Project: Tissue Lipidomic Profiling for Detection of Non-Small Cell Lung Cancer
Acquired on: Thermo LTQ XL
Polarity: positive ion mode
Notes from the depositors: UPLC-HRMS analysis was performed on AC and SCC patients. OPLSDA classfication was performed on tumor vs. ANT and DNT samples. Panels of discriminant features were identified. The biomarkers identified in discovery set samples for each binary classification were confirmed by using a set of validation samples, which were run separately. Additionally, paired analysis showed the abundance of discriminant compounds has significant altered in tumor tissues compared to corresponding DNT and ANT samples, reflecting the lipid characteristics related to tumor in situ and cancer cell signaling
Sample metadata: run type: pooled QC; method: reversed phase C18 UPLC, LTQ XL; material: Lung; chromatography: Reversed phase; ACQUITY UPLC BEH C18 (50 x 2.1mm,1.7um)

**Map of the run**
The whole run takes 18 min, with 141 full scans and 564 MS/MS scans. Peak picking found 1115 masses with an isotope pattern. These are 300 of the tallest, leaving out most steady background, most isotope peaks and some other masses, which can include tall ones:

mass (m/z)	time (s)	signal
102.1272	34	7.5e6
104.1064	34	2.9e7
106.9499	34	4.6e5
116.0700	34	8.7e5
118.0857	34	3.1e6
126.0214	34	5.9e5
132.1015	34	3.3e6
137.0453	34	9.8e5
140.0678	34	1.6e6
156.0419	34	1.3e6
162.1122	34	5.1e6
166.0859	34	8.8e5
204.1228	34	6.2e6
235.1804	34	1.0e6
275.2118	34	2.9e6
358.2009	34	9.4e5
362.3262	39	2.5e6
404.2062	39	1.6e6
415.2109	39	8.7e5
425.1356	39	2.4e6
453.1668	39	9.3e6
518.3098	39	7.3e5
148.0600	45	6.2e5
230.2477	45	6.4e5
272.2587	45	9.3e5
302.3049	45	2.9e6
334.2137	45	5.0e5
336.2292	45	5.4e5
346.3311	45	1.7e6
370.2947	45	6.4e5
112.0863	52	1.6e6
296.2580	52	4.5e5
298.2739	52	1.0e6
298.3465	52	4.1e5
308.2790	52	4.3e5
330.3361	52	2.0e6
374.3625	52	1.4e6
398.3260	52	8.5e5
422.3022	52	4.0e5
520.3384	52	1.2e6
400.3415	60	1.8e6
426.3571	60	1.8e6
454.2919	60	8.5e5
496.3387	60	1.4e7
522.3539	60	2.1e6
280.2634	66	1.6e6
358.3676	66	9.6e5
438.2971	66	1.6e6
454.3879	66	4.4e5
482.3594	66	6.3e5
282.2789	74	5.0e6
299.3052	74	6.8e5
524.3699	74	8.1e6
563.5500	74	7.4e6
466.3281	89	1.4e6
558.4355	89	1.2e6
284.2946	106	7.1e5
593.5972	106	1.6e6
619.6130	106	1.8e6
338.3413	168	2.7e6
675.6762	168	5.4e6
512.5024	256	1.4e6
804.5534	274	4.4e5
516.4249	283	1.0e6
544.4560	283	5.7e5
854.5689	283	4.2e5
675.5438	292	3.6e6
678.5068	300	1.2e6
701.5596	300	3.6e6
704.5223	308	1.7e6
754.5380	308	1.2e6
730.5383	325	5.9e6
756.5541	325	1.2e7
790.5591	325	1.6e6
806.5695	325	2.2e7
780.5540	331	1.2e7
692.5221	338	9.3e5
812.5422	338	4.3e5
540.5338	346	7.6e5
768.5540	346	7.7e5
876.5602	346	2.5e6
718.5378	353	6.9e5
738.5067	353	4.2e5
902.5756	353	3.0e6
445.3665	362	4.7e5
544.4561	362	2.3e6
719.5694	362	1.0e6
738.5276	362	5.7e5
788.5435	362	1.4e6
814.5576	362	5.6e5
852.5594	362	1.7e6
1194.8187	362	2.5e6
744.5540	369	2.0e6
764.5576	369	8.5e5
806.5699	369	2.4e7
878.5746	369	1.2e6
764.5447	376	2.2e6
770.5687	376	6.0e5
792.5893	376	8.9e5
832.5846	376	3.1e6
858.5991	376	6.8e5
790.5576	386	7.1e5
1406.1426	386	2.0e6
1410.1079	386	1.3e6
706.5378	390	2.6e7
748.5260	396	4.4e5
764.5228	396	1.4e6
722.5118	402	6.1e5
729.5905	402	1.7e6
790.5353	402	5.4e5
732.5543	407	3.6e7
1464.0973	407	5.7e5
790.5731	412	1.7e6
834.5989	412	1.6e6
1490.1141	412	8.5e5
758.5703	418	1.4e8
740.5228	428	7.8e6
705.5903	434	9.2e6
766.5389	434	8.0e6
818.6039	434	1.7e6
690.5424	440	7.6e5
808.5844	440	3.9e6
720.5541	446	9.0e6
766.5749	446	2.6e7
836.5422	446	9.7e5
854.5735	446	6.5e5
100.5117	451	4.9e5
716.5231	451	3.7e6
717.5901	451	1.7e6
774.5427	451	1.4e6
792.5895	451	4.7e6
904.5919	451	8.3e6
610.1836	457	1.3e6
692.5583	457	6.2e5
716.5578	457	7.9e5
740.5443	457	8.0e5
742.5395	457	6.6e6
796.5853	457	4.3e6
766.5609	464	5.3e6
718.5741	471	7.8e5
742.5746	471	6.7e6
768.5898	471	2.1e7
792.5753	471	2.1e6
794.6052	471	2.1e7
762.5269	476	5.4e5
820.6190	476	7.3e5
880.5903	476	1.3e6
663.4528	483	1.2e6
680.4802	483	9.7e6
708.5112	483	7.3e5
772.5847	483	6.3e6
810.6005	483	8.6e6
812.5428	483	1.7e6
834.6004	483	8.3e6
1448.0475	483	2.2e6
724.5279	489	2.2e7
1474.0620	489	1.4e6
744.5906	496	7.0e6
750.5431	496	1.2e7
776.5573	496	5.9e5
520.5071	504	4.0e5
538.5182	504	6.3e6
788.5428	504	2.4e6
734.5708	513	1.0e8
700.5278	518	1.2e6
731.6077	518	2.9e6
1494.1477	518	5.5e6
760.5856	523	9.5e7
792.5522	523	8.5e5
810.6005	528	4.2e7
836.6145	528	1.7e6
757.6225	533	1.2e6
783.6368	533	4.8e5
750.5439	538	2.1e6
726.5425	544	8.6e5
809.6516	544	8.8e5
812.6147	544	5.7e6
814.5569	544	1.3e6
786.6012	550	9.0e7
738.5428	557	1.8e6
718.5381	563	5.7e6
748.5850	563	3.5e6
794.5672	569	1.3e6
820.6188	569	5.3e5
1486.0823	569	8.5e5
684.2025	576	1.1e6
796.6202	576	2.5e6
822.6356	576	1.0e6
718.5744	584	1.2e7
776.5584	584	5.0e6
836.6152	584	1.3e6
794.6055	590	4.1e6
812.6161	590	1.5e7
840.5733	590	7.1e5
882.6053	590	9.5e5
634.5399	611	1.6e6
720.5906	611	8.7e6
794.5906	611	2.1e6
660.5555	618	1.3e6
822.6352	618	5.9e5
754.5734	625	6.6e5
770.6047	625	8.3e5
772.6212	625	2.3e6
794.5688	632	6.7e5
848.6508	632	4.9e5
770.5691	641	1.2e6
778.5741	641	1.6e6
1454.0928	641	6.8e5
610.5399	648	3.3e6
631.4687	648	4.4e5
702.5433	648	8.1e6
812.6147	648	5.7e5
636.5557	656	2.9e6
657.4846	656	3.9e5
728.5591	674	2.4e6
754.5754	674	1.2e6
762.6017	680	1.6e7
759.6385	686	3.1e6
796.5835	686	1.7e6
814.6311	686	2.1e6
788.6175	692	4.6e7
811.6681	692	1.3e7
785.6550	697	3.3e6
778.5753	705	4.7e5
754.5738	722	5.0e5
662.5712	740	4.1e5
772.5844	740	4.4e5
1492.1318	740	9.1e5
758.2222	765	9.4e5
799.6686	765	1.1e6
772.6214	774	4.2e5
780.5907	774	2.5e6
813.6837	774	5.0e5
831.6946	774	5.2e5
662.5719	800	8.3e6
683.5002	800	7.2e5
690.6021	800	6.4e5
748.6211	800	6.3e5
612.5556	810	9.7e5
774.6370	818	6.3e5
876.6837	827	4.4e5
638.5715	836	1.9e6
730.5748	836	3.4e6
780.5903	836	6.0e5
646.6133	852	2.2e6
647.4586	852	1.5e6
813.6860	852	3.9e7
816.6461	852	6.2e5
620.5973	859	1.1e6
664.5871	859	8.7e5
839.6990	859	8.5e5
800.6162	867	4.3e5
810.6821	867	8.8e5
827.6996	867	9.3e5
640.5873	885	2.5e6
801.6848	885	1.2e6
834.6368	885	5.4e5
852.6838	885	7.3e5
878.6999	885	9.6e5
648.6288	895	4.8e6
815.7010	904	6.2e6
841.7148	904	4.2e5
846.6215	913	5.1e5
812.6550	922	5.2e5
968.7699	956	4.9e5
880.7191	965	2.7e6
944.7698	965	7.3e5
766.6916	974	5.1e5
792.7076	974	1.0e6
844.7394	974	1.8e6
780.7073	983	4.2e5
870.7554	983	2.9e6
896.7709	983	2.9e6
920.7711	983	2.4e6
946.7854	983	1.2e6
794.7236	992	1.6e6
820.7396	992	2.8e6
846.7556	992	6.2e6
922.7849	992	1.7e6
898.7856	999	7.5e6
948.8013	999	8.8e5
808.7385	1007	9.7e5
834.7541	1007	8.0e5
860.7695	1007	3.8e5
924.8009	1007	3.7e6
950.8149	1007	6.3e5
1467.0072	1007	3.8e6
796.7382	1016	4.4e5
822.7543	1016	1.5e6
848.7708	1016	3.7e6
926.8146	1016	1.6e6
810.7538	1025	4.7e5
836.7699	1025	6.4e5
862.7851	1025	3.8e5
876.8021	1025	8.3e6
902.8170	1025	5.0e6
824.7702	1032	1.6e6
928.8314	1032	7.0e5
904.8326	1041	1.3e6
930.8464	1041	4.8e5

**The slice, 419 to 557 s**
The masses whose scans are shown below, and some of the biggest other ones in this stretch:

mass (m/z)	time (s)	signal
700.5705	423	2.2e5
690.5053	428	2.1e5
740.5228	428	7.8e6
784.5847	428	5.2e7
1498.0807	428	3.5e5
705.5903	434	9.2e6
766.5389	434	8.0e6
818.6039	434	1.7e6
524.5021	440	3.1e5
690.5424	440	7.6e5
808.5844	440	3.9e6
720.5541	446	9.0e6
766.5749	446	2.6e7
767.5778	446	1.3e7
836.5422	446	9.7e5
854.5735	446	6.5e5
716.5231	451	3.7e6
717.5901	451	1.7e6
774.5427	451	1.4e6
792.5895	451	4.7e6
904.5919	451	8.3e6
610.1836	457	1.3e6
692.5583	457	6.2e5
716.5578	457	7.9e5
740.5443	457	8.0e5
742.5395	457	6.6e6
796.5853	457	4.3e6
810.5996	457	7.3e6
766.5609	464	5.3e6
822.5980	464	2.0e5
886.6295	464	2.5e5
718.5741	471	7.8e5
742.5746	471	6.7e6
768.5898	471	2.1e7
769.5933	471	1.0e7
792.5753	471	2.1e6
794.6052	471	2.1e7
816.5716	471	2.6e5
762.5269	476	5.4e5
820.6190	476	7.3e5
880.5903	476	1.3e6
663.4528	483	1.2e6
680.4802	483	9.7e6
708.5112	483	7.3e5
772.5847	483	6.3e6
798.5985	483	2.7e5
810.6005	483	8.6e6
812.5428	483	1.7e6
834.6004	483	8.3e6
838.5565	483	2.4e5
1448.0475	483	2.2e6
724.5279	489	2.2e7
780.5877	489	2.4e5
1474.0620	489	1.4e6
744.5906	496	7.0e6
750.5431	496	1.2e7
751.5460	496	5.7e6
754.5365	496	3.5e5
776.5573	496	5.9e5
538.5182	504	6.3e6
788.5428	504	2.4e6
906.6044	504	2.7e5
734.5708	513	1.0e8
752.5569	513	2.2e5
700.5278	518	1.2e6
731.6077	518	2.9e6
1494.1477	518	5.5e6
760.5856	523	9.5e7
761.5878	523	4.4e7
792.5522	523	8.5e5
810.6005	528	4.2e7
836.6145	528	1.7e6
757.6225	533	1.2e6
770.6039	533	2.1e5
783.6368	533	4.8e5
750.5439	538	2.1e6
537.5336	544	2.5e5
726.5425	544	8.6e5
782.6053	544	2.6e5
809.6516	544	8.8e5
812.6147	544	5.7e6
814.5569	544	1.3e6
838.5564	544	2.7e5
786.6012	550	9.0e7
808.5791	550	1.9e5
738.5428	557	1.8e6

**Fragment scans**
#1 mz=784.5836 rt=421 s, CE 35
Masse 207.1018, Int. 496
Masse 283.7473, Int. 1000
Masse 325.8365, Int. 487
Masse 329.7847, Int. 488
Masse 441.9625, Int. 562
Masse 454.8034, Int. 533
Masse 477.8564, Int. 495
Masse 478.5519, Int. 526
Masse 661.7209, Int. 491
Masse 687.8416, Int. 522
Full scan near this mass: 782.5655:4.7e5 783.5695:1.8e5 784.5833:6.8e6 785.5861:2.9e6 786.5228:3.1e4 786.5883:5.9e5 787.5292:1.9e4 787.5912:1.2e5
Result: Tentative composition C44H83NO8P+. Much of the strong signal is not assigned to this ion.

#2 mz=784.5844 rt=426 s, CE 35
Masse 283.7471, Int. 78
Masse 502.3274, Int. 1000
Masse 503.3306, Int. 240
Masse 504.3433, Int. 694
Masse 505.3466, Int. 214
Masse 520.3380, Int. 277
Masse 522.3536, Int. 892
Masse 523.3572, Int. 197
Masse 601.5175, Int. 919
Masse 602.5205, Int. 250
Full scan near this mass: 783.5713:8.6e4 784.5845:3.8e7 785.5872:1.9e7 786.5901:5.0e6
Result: A weak lead: PC 36:3, C44H82NO8P, [M+H]+. (p = 0.64).
Peak formulas, by exact mass: 601.5175: C39H69O4+ (C5H14NO4P lost) | 522.3536: C26H53NO7P+ | 520.3380: C26H51NO7P+ | 504.3433: C26H51NO6P+ | 502.3274: C26H49NO6P+

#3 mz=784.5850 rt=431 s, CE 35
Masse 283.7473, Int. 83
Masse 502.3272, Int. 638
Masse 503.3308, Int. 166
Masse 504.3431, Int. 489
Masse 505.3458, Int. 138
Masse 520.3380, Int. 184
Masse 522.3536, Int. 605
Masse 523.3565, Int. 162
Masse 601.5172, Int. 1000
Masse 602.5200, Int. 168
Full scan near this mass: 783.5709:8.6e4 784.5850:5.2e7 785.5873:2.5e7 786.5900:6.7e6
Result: A weak lead: PC 36:3, C44H82NO8P, [M+H]+. (p = 0.65).
Peak formulas, by exact mass: 601.5172: C39H69O4+ (C5H14NO4P lost) | 522.3536: C26H53NO7P+ | 520.3380: C26H51NO7P+ | 504.3431: C26H51NO6P+ | 502.3272: C26H49NO6P+

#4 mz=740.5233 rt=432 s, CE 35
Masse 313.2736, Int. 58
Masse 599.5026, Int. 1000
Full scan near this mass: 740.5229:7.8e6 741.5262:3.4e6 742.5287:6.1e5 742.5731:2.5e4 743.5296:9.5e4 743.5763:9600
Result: Ion formula C41H75NO8P+; adduct and structure open. (p = 0.94). Likely class: Glycerophospholipids.
Peak formulas, by exact mass: 599.5026: C39H67O4+ (C2H8NO4P lost) | 313.2736: C19H37O3+

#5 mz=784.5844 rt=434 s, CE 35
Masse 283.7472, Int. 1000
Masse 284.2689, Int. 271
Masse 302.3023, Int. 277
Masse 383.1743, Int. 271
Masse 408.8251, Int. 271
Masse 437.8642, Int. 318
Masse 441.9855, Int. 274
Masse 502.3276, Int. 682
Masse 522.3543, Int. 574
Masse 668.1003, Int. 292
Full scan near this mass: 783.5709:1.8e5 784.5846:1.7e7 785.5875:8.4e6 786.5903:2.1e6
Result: Tentative composition C44H83NO8P+. Much of the strong signal is not assigned to this ion.

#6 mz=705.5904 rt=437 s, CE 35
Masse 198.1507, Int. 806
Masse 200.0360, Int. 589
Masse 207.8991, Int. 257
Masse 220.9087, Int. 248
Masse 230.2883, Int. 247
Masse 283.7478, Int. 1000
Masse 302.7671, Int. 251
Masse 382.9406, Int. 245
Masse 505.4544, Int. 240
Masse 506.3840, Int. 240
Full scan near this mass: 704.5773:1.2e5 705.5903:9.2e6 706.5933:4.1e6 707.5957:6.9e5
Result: Ion formula C39H82N2O6P+; adduct and structure open. This scan alone may not settle the call. Much of the strong signal is not assigned to this ion.

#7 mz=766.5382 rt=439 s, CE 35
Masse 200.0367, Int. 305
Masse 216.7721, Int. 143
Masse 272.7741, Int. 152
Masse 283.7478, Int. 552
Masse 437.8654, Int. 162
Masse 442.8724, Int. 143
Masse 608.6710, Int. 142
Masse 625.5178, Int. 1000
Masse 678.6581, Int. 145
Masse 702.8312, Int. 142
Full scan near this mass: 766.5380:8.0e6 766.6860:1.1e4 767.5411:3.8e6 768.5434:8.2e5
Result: [M+H]+ of PE 38:5, C43H76NO8P (rule-based lipid annotation). Only the total of carbons and double bonds is known.
Peak formulas, by exact mass: 625.5178: C41H69O4+ (C2H8NO4P lost)

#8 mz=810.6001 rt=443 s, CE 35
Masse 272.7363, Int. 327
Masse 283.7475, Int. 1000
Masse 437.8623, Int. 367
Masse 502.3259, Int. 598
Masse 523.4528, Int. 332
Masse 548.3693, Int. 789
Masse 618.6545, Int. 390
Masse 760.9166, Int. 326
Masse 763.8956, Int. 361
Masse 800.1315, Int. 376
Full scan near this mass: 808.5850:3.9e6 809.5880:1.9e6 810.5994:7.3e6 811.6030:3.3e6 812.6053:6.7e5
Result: Tentative composition C46H85NO8P+. Much of the strong signal is not assigned to this ion.

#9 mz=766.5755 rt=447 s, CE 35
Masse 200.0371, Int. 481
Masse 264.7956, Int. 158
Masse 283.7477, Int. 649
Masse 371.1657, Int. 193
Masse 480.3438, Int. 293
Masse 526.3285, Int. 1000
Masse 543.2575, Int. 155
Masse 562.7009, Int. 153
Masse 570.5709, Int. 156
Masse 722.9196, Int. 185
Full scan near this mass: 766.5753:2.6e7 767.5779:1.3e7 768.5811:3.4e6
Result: Tentative composition C44H81NO7P+.

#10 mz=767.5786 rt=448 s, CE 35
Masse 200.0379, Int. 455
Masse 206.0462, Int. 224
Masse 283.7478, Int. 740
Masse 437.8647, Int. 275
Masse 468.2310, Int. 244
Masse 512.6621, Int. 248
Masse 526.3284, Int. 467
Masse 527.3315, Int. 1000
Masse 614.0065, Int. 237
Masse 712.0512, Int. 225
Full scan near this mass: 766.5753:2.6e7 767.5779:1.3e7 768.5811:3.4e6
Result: Tentative composition C44H81NO7P+. What was isolated is the M+1 isotope of that ion.

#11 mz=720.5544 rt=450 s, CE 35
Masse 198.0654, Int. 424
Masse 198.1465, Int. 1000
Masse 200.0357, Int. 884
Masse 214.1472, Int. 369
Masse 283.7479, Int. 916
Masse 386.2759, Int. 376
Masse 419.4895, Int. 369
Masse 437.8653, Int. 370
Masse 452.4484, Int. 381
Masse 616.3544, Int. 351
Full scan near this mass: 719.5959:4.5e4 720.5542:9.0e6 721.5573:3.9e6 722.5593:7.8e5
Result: Ion formula C39H79NO8P+; adduct and structure open. This scan alone may not settle the call. Much of the strong signal is not assigned to this ion.

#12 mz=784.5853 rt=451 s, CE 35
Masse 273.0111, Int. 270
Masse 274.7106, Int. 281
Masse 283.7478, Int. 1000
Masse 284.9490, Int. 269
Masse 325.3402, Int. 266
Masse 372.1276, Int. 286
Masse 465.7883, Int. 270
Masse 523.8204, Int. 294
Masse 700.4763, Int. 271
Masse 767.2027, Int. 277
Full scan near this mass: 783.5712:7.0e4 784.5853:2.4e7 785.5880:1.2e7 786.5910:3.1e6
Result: Tentative composition C44H83NO8P+. Much of the strong signal is not assigned to this ion.

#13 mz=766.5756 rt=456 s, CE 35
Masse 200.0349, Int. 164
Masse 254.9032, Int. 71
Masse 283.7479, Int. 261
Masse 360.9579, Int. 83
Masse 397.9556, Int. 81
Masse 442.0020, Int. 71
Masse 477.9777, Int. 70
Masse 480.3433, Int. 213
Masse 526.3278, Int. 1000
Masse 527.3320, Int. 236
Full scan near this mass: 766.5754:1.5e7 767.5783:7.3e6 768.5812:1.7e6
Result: Tentative composition C44H81NO7P+. (p = 0.58).
Peak formulas, by exact mass: 526.3278: C28H49NO6P+ | 480.3433: C24H51NO6P+ | 200.0349: C11H6NO3+

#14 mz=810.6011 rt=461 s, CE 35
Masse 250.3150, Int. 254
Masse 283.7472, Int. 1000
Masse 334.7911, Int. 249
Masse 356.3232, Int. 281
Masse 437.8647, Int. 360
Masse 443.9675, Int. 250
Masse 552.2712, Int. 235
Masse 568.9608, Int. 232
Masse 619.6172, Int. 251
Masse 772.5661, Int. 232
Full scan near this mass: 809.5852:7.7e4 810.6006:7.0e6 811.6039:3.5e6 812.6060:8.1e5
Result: Tentative composition C46H85NO8P+. Much of the strong signal is not assigned to this ion.

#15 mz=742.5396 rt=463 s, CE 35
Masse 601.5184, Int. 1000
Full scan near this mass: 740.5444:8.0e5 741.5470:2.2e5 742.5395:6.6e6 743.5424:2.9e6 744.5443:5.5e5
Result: [M+H]+ of PE 36:3, C41H76NO8P (rule-based lipid annotation).
Peak formulas, by exact mass: 601.5184: C39H69O4+ (C2H8NO4P lost)

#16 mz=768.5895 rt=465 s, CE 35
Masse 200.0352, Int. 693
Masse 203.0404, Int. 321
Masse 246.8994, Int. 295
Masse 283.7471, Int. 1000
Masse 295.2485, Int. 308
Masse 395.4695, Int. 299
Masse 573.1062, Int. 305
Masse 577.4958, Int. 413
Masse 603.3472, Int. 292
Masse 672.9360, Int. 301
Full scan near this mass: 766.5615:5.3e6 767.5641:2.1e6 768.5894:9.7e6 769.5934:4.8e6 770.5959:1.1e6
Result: Ion formula C44H83NO7P+; adduct and structure open. This scan alone may not settle the call. Much of the strong signal is not assigned to this ion.

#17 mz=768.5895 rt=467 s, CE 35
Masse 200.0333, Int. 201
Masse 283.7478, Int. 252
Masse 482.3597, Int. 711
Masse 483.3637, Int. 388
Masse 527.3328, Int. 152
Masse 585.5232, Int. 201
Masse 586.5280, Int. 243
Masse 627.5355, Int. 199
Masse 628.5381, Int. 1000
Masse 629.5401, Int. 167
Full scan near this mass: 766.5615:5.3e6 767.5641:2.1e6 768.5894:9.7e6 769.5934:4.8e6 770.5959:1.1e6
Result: Ion formula C44H83NO7P+; adduct and structure open. This scan alone may not settle the call.

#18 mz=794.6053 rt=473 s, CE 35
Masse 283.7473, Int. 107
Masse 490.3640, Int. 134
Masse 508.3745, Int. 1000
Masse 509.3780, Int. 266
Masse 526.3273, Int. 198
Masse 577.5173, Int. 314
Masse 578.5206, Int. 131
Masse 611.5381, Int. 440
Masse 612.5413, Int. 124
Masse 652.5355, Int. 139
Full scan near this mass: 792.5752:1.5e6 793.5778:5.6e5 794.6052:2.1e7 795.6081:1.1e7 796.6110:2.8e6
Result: A weak lead: PC O-38:5, C46H84NO7P, [M+H]+. (p = 0.58).
Peak formulas, by exact mass: 611.5381: C41H71O3+ (C5H14NO4P lost) | 577.5173: C37H69O4+ | 526.3273: C28H49NO6P+ | 508.3745: C26H55NO6P+ | 490.3640: C26H53NO5P+

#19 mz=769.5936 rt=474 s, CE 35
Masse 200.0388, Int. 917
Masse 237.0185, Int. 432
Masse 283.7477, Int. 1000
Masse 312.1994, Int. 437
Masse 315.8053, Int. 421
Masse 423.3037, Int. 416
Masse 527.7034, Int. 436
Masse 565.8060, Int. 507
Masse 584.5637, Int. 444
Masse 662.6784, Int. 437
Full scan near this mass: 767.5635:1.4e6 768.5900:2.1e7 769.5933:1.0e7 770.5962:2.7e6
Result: Tentative composition C44H83NO7P+. What was isolated is the M+1 isotope of that ion.

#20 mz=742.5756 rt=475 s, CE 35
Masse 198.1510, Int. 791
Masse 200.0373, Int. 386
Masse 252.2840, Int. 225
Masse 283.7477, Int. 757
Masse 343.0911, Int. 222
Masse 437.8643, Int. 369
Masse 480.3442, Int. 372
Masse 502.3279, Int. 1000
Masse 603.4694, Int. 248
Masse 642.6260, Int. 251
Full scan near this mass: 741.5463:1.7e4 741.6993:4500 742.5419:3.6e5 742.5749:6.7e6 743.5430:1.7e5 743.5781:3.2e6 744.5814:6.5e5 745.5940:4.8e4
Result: A weak lead: PC O-34:3, C42H80NO7P, [M+H]+. Much of the strong signal is not assigned to this ion.

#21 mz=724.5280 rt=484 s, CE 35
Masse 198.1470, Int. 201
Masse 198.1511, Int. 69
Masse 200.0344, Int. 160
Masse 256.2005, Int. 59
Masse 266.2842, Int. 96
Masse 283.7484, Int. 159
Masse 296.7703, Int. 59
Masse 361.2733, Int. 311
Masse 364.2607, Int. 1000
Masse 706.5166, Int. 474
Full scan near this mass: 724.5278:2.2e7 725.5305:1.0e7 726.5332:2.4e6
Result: Tentative composition C41H75NO7P+. (p = 0.88). Likely class: Glycerophospholipids.
Peak formulas, by exact mass: 706.5166: C41H73NO6P+ (H2O lost) | 364.2607: C18H39NO4P+ | 361.2733: C23H37O3+ | 266.2842: C18H36N+ | 200.0344: C11H6NO3+

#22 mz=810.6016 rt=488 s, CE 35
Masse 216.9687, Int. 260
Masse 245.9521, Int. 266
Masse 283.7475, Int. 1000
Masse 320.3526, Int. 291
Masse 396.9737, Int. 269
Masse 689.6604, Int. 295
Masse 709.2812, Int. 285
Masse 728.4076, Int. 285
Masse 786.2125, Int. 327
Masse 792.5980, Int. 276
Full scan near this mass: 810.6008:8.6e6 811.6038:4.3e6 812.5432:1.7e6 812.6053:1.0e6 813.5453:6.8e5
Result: Tentative composition C46H85NO8P+. Much of the strong signal is not assigned to this ion.

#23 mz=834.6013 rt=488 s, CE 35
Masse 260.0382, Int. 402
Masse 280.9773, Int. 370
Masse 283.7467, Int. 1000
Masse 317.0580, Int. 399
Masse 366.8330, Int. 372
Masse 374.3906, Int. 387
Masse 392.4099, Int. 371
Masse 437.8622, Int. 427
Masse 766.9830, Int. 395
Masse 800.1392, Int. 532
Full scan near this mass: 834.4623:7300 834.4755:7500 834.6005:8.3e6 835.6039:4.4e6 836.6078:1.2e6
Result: Ion formula C48H85NO8P+; adduct and structure open. This scan alone may not settle the call. Much of the strong signal is not assigned to this ion.

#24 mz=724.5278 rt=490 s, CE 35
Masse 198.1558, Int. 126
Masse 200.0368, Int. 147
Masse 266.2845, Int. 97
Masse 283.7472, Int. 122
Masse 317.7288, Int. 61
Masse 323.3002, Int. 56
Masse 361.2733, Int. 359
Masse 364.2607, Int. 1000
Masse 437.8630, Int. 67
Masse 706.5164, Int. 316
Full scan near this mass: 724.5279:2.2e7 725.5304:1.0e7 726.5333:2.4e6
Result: Ion formula C41H75NO7P+; adduct and structure open. (p = 0.91). Likely class: Glycerophospholipids.
Peak formulas, by exact mass: 706.5164: C41H73NO6P+ (H2O lost) | 364.2607: C18H39NO4P+ | 361.2733: C23H37O3+ | 266.2845: C18H36N+

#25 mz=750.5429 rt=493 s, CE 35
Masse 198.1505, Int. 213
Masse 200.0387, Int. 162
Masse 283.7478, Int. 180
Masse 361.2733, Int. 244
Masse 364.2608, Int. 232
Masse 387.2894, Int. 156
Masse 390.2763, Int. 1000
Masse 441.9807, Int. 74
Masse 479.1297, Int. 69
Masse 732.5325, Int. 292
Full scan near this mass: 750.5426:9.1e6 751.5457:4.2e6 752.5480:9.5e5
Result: Tentative composition C43H77NO7P+. (p = 0.85). Likely class: Glycerophospholipids.
Peak formulas, by exact mass: 732.5325: C43H75NO6P+ (H2O lost) | 390.2763: C20H41NO4P+ | 387.2894: C25H39O3+ | 364.2608: C18H39NO4P+ | 361.2733: C23H37O3+

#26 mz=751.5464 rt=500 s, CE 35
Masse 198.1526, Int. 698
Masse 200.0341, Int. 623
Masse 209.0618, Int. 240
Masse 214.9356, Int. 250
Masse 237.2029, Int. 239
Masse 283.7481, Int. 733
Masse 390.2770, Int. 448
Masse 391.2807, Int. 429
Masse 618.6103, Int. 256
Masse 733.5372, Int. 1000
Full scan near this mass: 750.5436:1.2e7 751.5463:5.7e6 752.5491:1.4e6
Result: Tentative composition C43H77NO7P+. What was isolated is the M+1 isotope of that ion.

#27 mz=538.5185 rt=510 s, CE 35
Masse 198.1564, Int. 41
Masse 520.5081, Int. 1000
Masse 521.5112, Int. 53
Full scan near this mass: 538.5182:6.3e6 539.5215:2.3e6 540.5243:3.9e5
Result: A weak lead: Cer 34:1;O2, C34H67NO3, [M+H]+. (p = 0.53).
Peak formulas, by exact mass: 520.5081: C34H66NO2+ (H2O lost)

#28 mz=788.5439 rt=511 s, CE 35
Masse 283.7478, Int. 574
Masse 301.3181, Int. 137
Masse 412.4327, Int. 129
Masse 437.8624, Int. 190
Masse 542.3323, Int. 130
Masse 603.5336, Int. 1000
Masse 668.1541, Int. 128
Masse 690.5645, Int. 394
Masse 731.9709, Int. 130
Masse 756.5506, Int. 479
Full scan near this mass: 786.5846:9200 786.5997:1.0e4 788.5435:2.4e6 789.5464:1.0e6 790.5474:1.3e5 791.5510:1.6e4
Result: phosphatidylserine; PS 36:2; C42H78NO10P; [M+H]+. Sum composition; the individual chains are not resolved.
Peak formulas, by exact mass: 690.5645: C42H76NO6+ (H3PO4 lost) | 603.5336: C39H71O4+ (C3H8NO6P lost)

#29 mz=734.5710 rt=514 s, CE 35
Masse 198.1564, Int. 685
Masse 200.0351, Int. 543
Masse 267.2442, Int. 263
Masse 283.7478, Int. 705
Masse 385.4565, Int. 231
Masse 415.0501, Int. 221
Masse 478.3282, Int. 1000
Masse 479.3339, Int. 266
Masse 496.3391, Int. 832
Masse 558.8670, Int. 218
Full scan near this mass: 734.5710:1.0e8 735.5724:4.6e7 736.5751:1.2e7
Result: Tentative composition C40H81NO8P+. Much of the strong signal is not assigned to this ion.

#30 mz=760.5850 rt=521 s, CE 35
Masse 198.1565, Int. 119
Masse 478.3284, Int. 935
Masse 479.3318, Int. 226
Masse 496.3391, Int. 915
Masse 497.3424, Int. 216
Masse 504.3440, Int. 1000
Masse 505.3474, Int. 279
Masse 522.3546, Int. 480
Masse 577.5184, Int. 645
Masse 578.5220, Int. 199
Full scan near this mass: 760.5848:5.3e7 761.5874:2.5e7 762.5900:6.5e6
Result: Tentative composition C42H83NO8P+. (p = 0.73).
Peak formulas, by exact mass: 577.5184: C37H69O4+ (C5H14NO4P lost) | 522.3546: C26H53NO7P+ | 504.3440: C26H51NO6P+ | 496.3391: C24H51NO7P+ | 478.3284: C24H49NO6P+

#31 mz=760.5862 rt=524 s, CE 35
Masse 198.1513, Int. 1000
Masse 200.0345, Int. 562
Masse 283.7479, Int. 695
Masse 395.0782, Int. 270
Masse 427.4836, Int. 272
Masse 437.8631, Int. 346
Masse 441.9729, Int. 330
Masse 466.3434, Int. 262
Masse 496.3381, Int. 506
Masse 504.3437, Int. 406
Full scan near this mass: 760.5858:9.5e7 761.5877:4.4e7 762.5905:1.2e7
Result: Tentative composition C42H83NO8P+.

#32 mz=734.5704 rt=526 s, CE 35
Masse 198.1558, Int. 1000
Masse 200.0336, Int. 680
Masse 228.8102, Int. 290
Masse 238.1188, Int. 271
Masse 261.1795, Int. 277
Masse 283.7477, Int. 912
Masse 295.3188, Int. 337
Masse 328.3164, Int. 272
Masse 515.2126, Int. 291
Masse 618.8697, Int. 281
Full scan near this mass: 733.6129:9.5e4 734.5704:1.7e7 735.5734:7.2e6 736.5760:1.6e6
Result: Tentative composition C40H81NO8P+. This scan alone may not settle the call. Much of the strong signal is not assigned to this ion.

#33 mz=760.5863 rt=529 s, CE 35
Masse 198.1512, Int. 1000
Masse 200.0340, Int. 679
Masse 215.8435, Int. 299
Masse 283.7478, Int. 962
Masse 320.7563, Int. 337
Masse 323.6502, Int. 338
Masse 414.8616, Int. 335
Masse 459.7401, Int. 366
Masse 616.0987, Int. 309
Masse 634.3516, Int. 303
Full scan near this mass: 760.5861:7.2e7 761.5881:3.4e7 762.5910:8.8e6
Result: Tentative composition C42H83NO8P+. This scan alone may not settle the call. Much of the strong signal is not assigned to this ion.

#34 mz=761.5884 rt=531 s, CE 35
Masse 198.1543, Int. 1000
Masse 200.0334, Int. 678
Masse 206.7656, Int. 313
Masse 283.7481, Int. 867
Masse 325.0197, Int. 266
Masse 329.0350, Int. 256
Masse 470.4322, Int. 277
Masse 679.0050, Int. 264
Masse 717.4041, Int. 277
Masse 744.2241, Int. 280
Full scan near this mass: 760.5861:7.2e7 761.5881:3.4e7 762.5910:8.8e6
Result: Tentative composition C42H83NO8P+. What was isolated is the M+1 isotope of that ion.

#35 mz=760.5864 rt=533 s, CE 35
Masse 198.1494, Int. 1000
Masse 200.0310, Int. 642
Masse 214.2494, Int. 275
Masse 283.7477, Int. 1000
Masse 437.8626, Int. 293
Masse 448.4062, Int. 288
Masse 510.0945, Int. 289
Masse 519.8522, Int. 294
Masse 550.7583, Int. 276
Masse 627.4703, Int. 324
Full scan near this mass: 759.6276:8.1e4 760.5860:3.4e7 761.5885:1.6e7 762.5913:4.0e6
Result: Ion formula C42H83NO8P+; adduct and structure open. This scan alone may not settle the call. Much of the strong signal is not assigned to this ion.

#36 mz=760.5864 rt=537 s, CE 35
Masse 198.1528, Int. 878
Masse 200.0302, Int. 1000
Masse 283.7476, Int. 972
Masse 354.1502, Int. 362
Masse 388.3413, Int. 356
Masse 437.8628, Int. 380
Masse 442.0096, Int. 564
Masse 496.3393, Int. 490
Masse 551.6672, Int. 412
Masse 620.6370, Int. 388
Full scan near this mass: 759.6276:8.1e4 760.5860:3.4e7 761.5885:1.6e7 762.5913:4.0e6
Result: Ion formula C42H83NO8P+; adduct and structure open. This scan alone may not settle the call.

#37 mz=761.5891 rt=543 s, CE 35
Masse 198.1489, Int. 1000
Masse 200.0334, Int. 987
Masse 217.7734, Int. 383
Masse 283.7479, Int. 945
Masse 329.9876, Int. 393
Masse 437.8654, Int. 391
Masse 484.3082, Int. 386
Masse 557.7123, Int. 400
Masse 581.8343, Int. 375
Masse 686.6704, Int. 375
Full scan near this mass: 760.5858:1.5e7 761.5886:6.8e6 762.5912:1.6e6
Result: Tentative composition C42H83NO8P+. What was isolated is the M+1 isotope of that ion.

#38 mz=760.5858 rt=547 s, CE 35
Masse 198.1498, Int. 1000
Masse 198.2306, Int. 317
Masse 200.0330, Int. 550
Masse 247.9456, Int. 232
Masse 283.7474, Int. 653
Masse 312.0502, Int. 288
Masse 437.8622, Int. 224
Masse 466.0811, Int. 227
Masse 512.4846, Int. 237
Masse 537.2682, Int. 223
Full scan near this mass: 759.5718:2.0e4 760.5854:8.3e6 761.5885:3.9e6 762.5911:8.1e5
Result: Ion formula C42H83NO8P+; adduct and structure open. This scan alone may not settle the call. Much of the strong signal is not assigned to this ion.

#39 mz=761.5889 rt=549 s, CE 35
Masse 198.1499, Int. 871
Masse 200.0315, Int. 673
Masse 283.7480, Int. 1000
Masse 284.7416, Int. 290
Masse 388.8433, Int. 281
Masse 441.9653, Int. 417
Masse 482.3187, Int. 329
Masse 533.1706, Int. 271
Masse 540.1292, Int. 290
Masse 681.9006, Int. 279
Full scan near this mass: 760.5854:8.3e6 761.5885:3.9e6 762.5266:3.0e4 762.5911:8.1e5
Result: Tentative composition C42H83NO8P+. What was isolated is the M+1 isotope of that ion.

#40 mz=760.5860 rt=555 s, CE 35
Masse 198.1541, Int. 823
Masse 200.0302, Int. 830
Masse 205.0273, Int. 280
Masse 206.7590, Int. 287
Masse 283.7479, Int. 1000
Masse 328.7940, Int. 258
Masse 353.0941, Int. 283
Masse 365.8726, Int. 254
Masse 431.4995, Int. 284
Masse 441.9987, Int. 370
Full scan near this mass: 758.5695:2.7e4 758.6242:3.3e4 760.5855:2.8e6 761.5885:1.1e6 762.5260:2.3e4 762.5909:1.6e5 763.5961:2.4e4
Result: Tentative composition C42H83NO8P+. Much of the strong signal is not assigned to this ion.

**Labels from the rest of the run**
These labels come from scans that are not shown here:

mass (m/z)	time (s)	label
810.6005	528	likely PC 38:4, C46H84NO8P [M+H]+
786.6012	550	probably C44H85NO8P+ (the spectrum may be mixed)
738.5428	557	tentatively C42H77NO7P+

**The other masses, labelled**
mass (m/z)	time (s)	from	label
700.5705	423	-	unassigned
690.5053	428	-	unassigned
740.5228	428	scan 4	C41H75NO8P+
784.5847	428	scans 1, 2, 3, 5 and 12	tentatively PC 36:3, C44H82NO8P [M+H]+
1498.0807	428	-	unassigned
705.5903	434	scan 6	probably C39H82N2O6P+ (the spectrum may be mixed)
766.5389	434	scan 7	PE 38:5, C43H76NO8P [M+H]+
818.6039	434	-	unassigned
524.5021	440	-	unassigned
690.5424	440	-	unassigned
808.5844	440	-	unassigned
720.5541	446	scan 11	probably C39H79NO8P+ (the spectrum may be mixed)
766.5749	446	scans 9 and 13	tentatively C44H81NO7P+
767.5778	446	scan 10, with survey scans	probably an isotope peak of 766.5749
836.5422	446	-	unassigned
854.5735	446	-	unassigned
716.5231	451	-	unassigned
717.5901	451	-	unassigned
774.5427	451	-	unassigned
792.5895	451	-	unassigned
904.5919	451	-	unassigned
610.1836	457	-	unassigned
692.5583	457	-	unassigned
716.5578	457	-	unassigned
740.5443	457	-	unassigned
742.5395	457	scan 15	PE 36:3, C41H76NO8P [M+H]+
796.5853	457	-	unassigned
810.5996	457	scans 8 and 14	tentatively C46H85NO8P+ (the spectrum may be mixed)
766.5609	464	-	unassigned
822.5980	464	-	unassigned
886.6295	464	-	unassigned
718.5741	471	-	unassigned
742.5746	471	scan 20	tentatively PC O-34:3, C42H80NO7P [M+H]+ (the spectrum may be mixed)
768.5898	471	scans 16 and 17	probably C44H83NO7P+ (the spectrum may be mixed)
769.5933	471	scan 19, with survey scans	probably an isotope peak of 768.5898
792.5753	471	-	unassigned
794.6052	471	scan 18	tentatively PC O-38:5, C46H84NO7P [M+H]+
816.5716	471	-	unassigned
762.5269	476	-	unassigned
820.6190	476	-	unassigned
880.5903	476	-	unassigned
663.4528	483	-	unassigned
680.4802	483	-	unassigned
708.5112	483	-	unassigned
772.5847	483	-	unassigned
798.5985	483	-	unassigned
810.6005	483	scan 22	tentatively C46H85NO8P+ (the spectrum may be mixed)
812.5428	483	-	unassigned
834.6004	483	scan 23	probably C48H85NO8P+ (the spectrum may be mixed)
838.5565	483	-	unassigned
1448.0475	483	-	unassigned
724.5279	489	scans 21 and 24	tentatively C41H75NO7P+
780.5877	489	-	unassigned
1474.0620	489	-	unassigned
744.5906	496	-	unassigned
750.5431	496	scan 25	tentatively C43H77NO7P+
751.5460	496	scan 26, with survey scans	probably an isotope peak of 750.5431
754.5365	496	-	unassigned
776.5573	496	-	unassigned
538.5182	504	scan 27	tentatively Cer 34:1;O2, C34H67NO3 [M+H]+
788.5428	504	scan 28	PS 36:2, C42H78NO10P [M+H]+
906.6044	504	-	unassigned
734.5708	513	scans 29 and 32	tentatively C40H81NO8P+ (the spectrum may be mixed)
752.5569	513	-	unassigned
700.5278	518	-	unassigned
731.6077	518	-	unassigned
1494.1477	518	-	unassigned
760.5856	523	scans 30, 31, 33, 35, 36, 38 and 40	tentatively C42H83NO8P+
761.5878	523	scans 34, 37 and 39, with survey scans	probably an isotope peak of 760.5856
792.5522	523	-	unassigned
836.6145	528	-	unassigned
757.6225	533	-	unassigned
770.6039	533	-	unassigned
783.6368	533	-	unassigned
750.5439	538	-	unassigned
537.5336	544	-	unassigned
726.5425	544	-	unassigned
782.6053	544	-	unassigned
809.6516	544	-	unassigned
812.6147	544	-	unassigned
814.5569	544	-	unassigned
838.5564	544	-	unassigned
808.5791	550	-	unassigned